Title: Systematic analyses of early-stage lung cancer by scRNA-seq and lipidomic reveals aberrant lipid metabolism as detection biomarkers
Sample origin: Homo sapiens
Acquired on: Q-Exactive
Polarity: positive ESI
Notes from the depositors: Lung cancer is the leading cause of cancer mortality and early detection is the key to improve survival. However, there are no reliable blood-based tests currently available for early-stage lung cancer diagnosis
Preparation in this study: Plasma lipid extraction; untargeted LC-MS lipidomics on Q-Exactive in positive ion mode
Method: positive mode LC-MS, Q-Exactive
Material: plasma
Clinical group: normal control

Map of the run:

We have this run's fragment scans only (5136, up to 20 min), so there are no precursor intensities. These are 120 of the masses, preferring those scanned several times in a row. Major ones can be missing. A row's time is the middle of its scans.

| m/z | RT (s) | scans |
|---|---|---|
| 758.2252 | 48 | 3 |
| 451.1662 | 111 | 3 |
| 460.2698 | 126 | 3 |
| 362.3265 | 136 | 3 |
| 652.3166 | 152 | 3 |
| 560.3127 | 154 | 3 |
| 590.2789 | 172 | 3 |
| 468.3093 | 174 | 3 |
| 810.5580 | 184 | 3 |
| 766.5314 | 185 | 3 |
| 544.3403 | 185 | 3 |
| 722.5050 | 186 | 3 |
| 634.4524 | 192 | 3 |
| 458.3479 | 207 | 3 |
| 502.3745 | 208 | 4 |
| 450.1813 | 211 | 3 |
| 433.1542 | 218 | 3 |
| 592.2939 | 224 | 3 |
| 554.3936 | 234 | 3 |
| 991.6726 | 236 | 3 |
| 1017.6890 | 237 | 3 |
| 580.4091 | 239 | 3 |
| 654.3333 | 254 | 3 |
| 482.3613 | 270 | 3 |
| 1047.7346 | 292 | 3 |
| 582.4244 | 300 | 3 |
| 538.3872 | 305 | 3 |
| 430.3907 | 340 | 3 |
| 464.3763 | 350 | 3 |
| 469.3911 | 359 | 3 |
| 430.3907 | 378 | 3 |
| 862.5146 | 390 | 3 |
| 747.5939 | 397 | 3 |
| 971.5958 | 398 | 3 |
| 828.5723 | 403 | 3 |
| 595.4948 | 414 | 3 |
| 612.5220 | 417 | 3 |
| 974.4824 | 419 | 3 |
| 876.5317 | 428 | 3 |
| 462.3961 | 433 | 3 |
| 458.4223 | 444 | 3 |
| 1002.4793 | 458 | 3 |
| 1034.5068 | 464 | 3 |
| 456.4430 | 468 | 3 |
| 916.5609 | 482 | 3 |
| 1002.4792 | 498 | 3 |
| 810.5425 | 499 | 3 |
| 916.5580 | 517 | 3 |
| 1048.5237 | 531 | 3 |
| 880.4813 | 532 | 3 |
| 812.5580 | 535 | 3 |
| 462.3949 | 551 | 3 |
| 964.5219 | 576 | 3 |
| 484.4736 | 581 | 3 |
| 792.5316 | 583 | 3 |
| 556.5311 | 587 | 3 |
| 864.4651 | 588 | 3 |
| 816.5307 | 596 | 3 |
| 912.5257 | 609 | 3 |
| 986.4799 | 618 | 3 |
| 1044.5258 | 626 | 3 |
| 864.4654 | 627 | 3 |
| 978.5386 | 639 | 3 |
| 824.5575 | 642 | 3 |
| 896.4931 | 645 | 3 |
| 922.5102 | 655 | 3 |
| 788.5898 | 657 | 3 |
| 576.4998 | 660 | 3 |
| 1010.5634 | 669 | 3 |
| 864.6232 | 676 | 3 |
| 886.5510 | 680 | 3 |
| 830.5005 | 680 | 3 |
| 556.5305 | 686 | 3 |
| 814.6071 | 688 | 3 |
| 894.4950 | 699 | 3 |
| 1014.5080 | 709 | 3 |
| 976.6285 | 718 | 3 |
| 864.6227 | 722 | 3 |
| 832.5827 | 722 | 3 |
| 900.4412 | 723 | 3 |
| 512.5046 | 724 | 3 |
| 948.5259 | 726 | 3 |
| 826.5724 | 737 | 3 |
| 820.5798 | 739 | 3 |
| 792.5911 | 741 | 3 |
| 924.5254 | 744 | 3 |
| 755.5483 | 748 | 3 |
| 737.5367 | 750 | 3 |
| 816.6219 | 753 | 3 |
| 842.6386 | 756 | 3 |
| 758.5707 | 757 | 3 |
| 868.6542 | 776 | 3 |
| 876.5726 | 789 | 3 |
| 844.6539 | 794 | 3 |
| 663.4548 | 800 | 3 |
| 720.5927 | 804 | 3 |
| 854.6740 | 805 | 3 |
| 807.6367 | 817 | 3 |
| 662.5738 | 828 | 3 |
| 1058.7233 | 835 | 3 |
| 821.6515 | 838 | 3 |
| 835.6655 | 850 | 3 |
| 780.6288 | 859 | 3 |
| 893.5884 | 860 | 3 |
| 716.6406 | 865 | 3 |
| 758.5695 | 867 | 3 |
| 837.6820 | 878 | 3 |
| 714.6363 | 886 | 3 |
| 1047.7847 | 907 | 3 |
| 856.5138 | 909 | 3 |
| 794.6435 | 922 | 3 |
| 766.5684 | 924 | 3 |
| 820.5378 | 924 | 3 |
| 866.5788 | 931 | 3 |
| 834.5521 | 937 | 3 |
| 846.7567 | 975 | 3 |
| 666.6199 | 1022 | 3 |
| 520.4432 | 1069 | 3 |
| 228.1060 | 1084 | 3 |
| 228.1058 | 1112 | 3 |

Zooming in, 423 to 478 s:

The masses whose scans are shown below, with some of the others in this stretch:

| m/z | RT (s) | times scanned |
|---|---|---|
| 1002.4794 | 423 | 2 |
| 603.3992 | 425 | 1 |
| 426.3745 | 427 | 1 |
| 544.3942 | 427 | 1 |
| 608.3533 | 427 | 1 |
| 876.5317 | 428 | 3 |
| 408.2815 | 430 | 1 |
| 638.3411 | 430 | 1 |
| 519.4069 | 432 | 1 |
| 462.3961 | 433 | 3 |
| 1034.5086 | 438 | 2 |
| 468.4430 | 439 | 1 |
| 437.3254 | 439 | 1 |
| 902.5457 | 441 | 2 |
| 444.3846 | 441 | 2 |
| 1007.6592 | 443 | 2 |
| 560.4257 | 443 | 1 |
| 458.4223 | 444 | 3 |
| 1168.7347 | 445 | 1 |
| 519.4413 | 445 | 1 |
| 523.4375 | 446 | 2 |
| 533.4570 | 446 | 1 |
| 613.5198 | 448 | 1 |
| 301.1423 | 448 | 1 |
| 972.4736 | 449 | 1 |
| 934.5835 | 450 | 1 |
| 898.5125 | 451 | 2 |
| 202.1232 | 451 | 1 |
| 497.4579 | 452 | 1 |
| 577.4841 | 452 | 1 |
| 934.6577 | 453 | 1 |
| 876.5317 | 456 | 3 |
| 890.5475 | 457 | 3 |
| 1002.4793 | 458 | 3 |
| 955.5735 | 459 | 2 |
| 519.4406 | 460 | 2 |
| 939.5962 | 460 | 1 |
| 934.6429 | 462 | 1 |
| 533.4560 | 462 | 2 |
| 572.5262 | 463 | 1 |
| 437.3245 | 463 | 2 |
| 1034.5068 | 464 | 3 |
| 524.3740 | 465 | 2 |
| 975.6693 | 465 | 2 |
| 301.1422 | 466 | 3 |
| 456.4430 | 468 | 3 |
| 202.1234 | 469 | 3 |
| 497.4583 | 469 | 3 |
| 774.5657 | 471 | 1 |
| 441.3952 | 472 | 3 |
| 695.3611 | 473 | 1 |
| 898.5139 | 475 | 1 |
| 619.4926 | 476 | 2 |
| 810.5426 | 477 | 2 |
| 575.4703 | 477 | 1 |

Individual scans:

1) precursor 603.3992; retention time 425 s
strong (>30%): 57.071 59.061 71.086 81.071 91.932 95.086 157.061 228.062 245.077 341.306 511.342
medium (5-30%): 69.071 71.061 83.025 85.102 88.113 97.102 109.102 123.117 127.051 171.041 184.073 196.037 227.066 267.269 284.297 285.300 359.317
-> Low-mass fragments fit 109.102 C8H13+, 97.102 C7H13+, 95.086 C7H11+, 88.113 C5H14N+, 85.102 C6H13+, 83.025 C3H3N2O+, 81.071 C6H9+, 71.086 C5H11+, 71.061 C3H7N2+, 69.071 C5H9+, 59.061 C2H7N2+, 57.071 C4H9+.

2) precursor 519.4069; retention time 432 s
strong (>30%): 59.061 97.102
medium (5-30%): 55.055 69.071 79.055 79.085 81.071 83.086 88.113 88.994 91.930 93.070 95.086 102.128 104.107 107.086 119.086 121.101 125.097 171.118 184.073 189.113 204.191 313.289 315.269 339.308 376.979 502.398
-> Low-mass fragments fit 119.086 C9H11+, 107.086 C8H11+, 104.107 C5H14NO+, 102.128 C6H16N+, 97.102 C7H13+, 95.086 C7H11+, 93.070 C7H9+, 88.113 C5H14N+, 83.086 C6H11+, 81.071 C6H9+, 79.055 C6H7+, 69.071 C5H9+, 59.061 C2H7N2+, 55.055 C4H7+.

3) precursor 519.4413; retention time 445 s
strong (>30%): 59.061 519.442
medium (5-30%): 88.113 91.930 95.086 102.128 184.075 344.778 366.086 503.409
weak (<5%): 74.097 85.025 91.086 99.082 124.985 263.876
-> Ion formula C31H60NaO4+; adduct and structure open. Another ion of the same compound would help confirm this.

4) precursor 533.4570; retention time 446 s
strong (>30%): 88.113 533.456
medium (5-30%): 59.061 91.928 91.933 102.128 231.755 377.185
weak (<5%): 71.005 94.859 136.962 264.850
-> Ion formula C32H62NaO4+; adduct and structure open. Another ion of the same compound would help confirm this. Some main peaks are unassigned, so the spectrum may be mixed.

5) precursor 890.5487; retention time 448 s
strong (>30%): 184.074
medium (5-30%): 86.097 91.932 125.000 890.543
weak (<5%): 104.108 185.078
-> Best ion formula, uncertain: C47H82NNaO11P+. Another ion of the same compound would help confirm this. Estimated probability 0.65.
Peak formulas, by exact mass:
86.097 = C5H12N+

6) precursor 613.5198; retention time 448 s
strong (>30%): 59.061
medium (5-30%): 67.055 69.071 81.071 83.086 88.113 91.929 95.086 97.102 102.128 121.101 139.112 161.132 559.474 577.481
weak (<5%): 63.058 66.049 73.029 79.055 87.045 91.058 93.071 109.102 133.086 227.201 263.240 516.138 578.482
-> Low-mass fragments fit 102.128 C6H16N+, 97.102 C7H13+, 95.086 C7H11+, 88.113 C5H14N+, 83.086 C6H11+, 81.071 C6H9+, 69.071 C5H9+, 67.055 C5H7+, 59.061 C2H7N2+.

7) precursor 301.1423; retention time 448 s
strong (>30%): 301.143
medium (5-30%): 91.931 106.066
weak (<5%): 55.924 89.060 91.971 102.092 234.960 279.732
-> Low-mass fragments fit 106.066 C7H8N+, 89.060 C4H9O2+. Possible markers: 89.060 (polyethylene glycol unit).

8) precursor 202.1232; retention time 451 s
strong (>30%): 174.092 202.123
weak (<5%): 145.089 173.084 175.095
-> [M+H]+ of C13H15NO; best candidate, uncertain: 6-ethoxy-2,4-dimethylquinoline, CCOc1ccc2nc(C)cc(C)c2c1. Estimated probability 0.67. Likely class: Quinolines and derivatives.
Peak formulas, by exact mass:
202.123 = precursor
174.092 = C11H12NO+ (loss of C2H4)
Possible structures for C13H15NO [M+H]+ (probability):
6-ethoxy-2,4-dimethylquinoline, CCOc1ccc2nc(C)cc(C)c2c1 67%
none of these 33%

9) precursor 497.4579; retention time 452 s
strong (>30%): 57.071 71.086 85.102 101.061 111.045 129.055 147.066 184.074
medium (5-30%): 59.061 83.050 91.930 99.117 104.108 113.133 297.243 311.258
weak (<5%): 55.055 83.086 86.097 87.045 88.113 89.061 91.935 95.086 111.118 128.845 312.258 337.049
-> Low-mass fragments fit 113.133 C8H17+, 104.108 C5H14NO+, 99.117 C7H15+, 85.102 C6H13+, 71.086 C5H11+, 59.061 C2H7N2+, 57.071 C4H9+. Possible markers: 104.108 (choline).

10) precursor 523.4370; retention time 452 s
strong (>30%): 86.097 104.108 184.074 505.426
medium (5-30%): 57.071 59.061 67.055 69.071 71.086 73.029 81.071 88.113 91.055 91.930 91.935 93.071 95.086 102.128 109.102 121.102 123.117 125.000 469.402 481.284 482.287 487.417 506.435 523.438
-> Low-mass fragments fit 121.102 C9H13+, 109.102 C8H13+, 104.108 C5H14NO+, 102.128 C6H16N+, 95.086 C7H11+, 93.071 C7H9+, 91.055 C7H7+, 88.113 C5H14N+, 86.097 C5H12N+, 81.071 C6H9+, 73.029 C3H5O2+, 71.086 C5H11+, 69.071 C5H9+, 67.055 C5H7+, 59.061 C2H7N2+, 57.071 C4H9+. Possible markers: 104.108 (choline).

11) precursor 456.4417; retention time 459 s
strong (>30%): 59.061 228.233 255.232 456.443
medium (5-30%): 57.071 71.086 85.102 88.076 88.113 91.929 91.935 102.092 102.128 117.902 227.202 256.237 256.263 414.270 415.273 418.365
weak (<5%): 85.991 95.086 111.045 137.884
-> Best ion formula, uncertain: C28H58NO3+. Estimated probability 0.65.
Peak formulas, by exact mass:
456.443 = precursor
256.263 = C16H34NO+
255.232 = C16H31O2+
228.233 = C14H30NO+
227.202 = C14H27O2+
111.045 = C6H7O2+
102.128 = C6H16N+
102.092 = C5H12NO+
95.086 = C7H11+
88.113 = C5H14N+
88.076 = C4H10NO+
85.102 = C6H13+
71.086 = C5H11+
57.071 = C4H9+

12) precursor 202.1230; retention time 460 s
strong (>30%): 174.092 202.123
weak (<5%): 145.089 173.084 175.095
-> [M+H]+ of C13H15NO; best candidate, uncertain: 6-ethoxy-2,4-dimethylquinoline, CCOc1ccc2nc(C)cc(C)c2c1. Estimated probability 0.67.
Peak formulas, by exact mass:
202.123 = precursor
174.092 = C11H12NO+ (loss of C2H4)
Possible structures for C13H15NO [M+H]+ (probability):
6-ethoxy-2,4-dimethylquinoline, CCOc1ccc2nc(C)cc(C)c2c1 67%
none of these 33%

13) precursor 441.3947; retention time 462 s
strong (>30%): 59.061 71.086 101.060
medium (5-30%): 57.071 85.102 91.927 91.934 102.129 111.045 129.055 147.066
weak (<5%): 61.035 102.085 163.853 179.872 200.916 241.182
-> Likely formula C27H52O4 ([M+H]+, ion C27H53O4+). Estimated probability 0.88.
Peak formulas, by exact mass:
241.182 = C14H25O3+
147.066 = C6H11O4+
129.055 = C6H9O3+
111.045 = C6H7O2+
101.060 = C5H9O2+
85.102 = C6H13+
71.086 = C5H11+
57.071 = C4H9+
Possible structures for C27H52O4 [M+H]+ (probability):
CCCCCCCCCCCCCOC(=O)CCCCC(=O)OCCCCCCCC (in silico) 14%
none of these 86%

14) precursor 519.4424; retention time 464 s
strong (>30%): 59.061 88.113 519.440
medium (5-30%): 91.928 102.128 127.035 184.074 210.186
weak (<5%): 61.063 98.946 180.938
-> Best ion formula, uncertain: C31H60NaO4+. Another ion of the same compound would help confirm this. Some main peaks are unassigned, so the spectrum may be mixed.

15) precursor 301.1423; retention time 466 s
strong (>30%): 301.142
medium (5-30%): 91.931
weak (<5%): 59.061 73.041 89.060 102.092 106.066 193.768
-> Low-mass fragments fit 106.066 C7H8N+, 89.060 C4H9O2+, 73.041 C2H5N2O+, 59.061 C2H7N2+.

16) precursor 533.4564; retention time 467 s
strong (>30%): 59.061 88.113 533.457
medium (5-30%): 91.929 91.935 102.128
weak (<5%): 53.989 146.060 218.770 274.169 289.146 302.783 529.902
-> Ion formula C32H62NaO4+; adduct and structure open. Another ion of the same compound would help confirm this. Some main peaks are unassigned, so the spectrum may be mixed.

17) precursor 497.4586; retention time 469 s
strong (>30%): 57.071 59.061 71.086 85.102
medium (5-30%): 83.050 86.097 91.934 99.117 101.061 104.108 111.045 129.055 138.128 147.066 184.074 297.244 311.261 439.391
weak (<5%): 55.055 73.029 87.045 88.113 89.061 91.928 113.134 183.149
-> Ion formula C31H61O4+; adduct and structure open. Estimated probability 0.95. Likely class: Fatty Acyls.
Peak formulas, by exact mass:
311.261 = C19H35O3+ (loss of C12H26O)
297.244 = C18H33O3+
147.066 = C6H11O4+
129.055 = C6H9O3+
111.045 = C6H7O2+
101.061 = C5H9O2+
99.117 = C7H15+
85.102 = C6H13+
83.050 = C5H7O+
71.086 = C5H11+
57.071 = C4H9+

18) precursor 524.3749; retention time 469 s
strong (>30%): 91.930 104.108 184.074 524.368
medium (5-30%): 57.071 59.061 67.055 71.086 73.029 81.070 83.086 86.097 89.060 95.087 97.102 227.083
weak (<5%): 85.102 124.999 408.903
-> Ion formula C26H55NO7P+; adduct and structure open. Estimated probability 1.00. Likely class: Glycerophospholipids.
Peak formulas, by exact mass:
124.999 = C2H6O4P+
104.108 = C5H14NO+
97.102 = C7H13+
95.087 = C7H11+
86.097 = C5H12N+
85.102 = C6H13+
83.086 = C6H11+
81.070 = C6H9+
73.029 = C3H5O2+
71.086 = C5H11+
67.055 = C5H7+
57.071 = C4H9+

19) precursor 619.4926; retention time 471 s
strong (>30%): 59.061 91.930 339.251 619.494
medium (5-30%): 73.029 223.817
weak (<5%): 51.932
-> Low-mass fragments fit 73.029 C3H5O2+, 59.061 C2H7N2+.

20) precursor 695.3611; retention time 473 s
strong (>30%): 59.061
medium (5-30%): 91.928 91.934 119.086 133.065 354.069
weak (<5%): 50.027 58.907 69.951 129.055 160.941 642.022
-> Low-mass fragments fit 119.086 C9H11+, 59.061 C2H7N2+.

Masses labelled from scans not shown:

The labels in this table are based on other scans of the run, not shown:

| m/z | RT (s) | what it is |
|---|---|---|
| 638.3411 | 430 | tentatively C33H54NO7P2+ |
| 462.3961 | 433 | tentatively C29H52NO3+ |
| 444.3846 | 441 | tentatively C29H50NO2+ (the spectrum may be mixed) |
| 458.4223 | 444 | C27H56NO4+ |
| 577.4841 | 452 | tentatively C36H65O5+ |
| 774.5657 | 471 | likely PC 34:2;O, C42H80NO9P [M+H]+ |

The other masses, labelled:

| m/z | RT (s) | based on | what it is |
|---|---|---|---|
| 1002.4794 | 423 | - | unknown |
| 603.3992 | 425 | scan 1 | unknown |
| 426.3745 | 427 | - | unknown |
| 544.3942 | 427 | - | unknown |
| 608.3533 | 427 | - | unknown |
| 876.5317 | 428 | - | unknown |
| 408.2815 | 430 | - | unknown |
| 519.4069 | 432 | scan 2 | unknown |
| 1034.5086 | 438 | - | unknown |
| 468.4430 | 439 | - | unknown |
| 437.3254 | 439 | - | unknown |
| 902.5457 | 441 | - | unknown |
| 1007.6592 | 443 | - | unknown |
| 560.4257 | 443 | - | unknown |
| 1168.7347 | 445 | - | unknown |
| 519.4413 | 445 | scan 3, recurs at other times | probably C31H60NaO4+ (perhaps background, or a peak's tail) |
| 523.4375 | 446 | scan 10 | unknown |
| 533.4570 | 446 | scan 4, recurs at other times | probably C32H62NaO4+ (the spectrum may be mixed) (perhaps background, or a peak's tail) |
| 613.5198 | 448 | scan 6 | unknown |
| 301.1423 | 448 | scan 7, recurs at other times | unknown (perhaps background, or a peak's tail) |
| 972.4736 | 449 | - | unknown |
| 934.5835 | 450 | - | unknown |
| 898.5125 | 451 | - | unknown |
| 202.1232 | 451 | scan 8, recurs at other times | tentatively 6-ethoxy-2,4-dimethylquinoline, C13H15NO [M+H]+ (perhaps background, or a peak's tail) |
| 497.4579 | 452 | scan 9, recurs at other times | unknown (perhaps background, or a peak's tail) |
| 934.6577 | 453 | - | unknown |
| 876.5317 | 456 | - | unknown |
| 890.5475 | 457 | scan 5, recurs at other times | tentatively C47H82NNaO11P+ (perhaps background, or a peak's tail) |
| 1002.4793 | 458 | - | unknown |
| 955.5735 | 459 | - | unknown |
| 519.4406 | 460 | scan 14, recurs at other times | tentatively C31H60NaO4+ (the spectrum may be mixed) (perhaps background, or a peak's tail) |
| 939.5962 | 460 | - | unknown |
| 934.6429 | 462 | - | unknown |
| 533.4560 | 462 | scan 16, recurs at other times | probably C32H62NaO4+ (the spectrum may be mixed) (perhaps background, or a peak's tail) |
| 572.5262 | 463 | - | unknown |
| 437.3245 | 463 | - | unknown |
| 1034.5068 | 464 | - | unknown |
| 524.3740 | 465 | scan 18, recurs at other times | C26H55NO7P+ (perhaps background, or a peak's tail) |
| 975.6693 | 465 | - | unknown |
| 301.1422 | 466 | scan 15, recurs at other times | unknown (perhaps background, or a peak's tail) |
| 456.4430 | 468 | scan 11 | tentatively C28H58NO3+ |
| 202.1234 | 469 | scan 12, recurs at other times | tentatively 6-ethoxy-2,4-dimethylquinoline, C13H15NO [M+H]+ (perhaps background, or a peak's tail) |
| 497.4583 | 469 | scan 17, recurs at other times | C31H61O4+ (perhaps background, or a peak's tail) |
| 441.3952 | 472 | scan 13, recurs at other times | probably C27H52O4 [M+H]+ (perhaps background, or a peak's tail) |
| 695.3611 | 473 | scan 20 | unknown |
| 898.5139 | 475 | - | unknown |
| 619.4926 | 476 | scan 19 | unknown |
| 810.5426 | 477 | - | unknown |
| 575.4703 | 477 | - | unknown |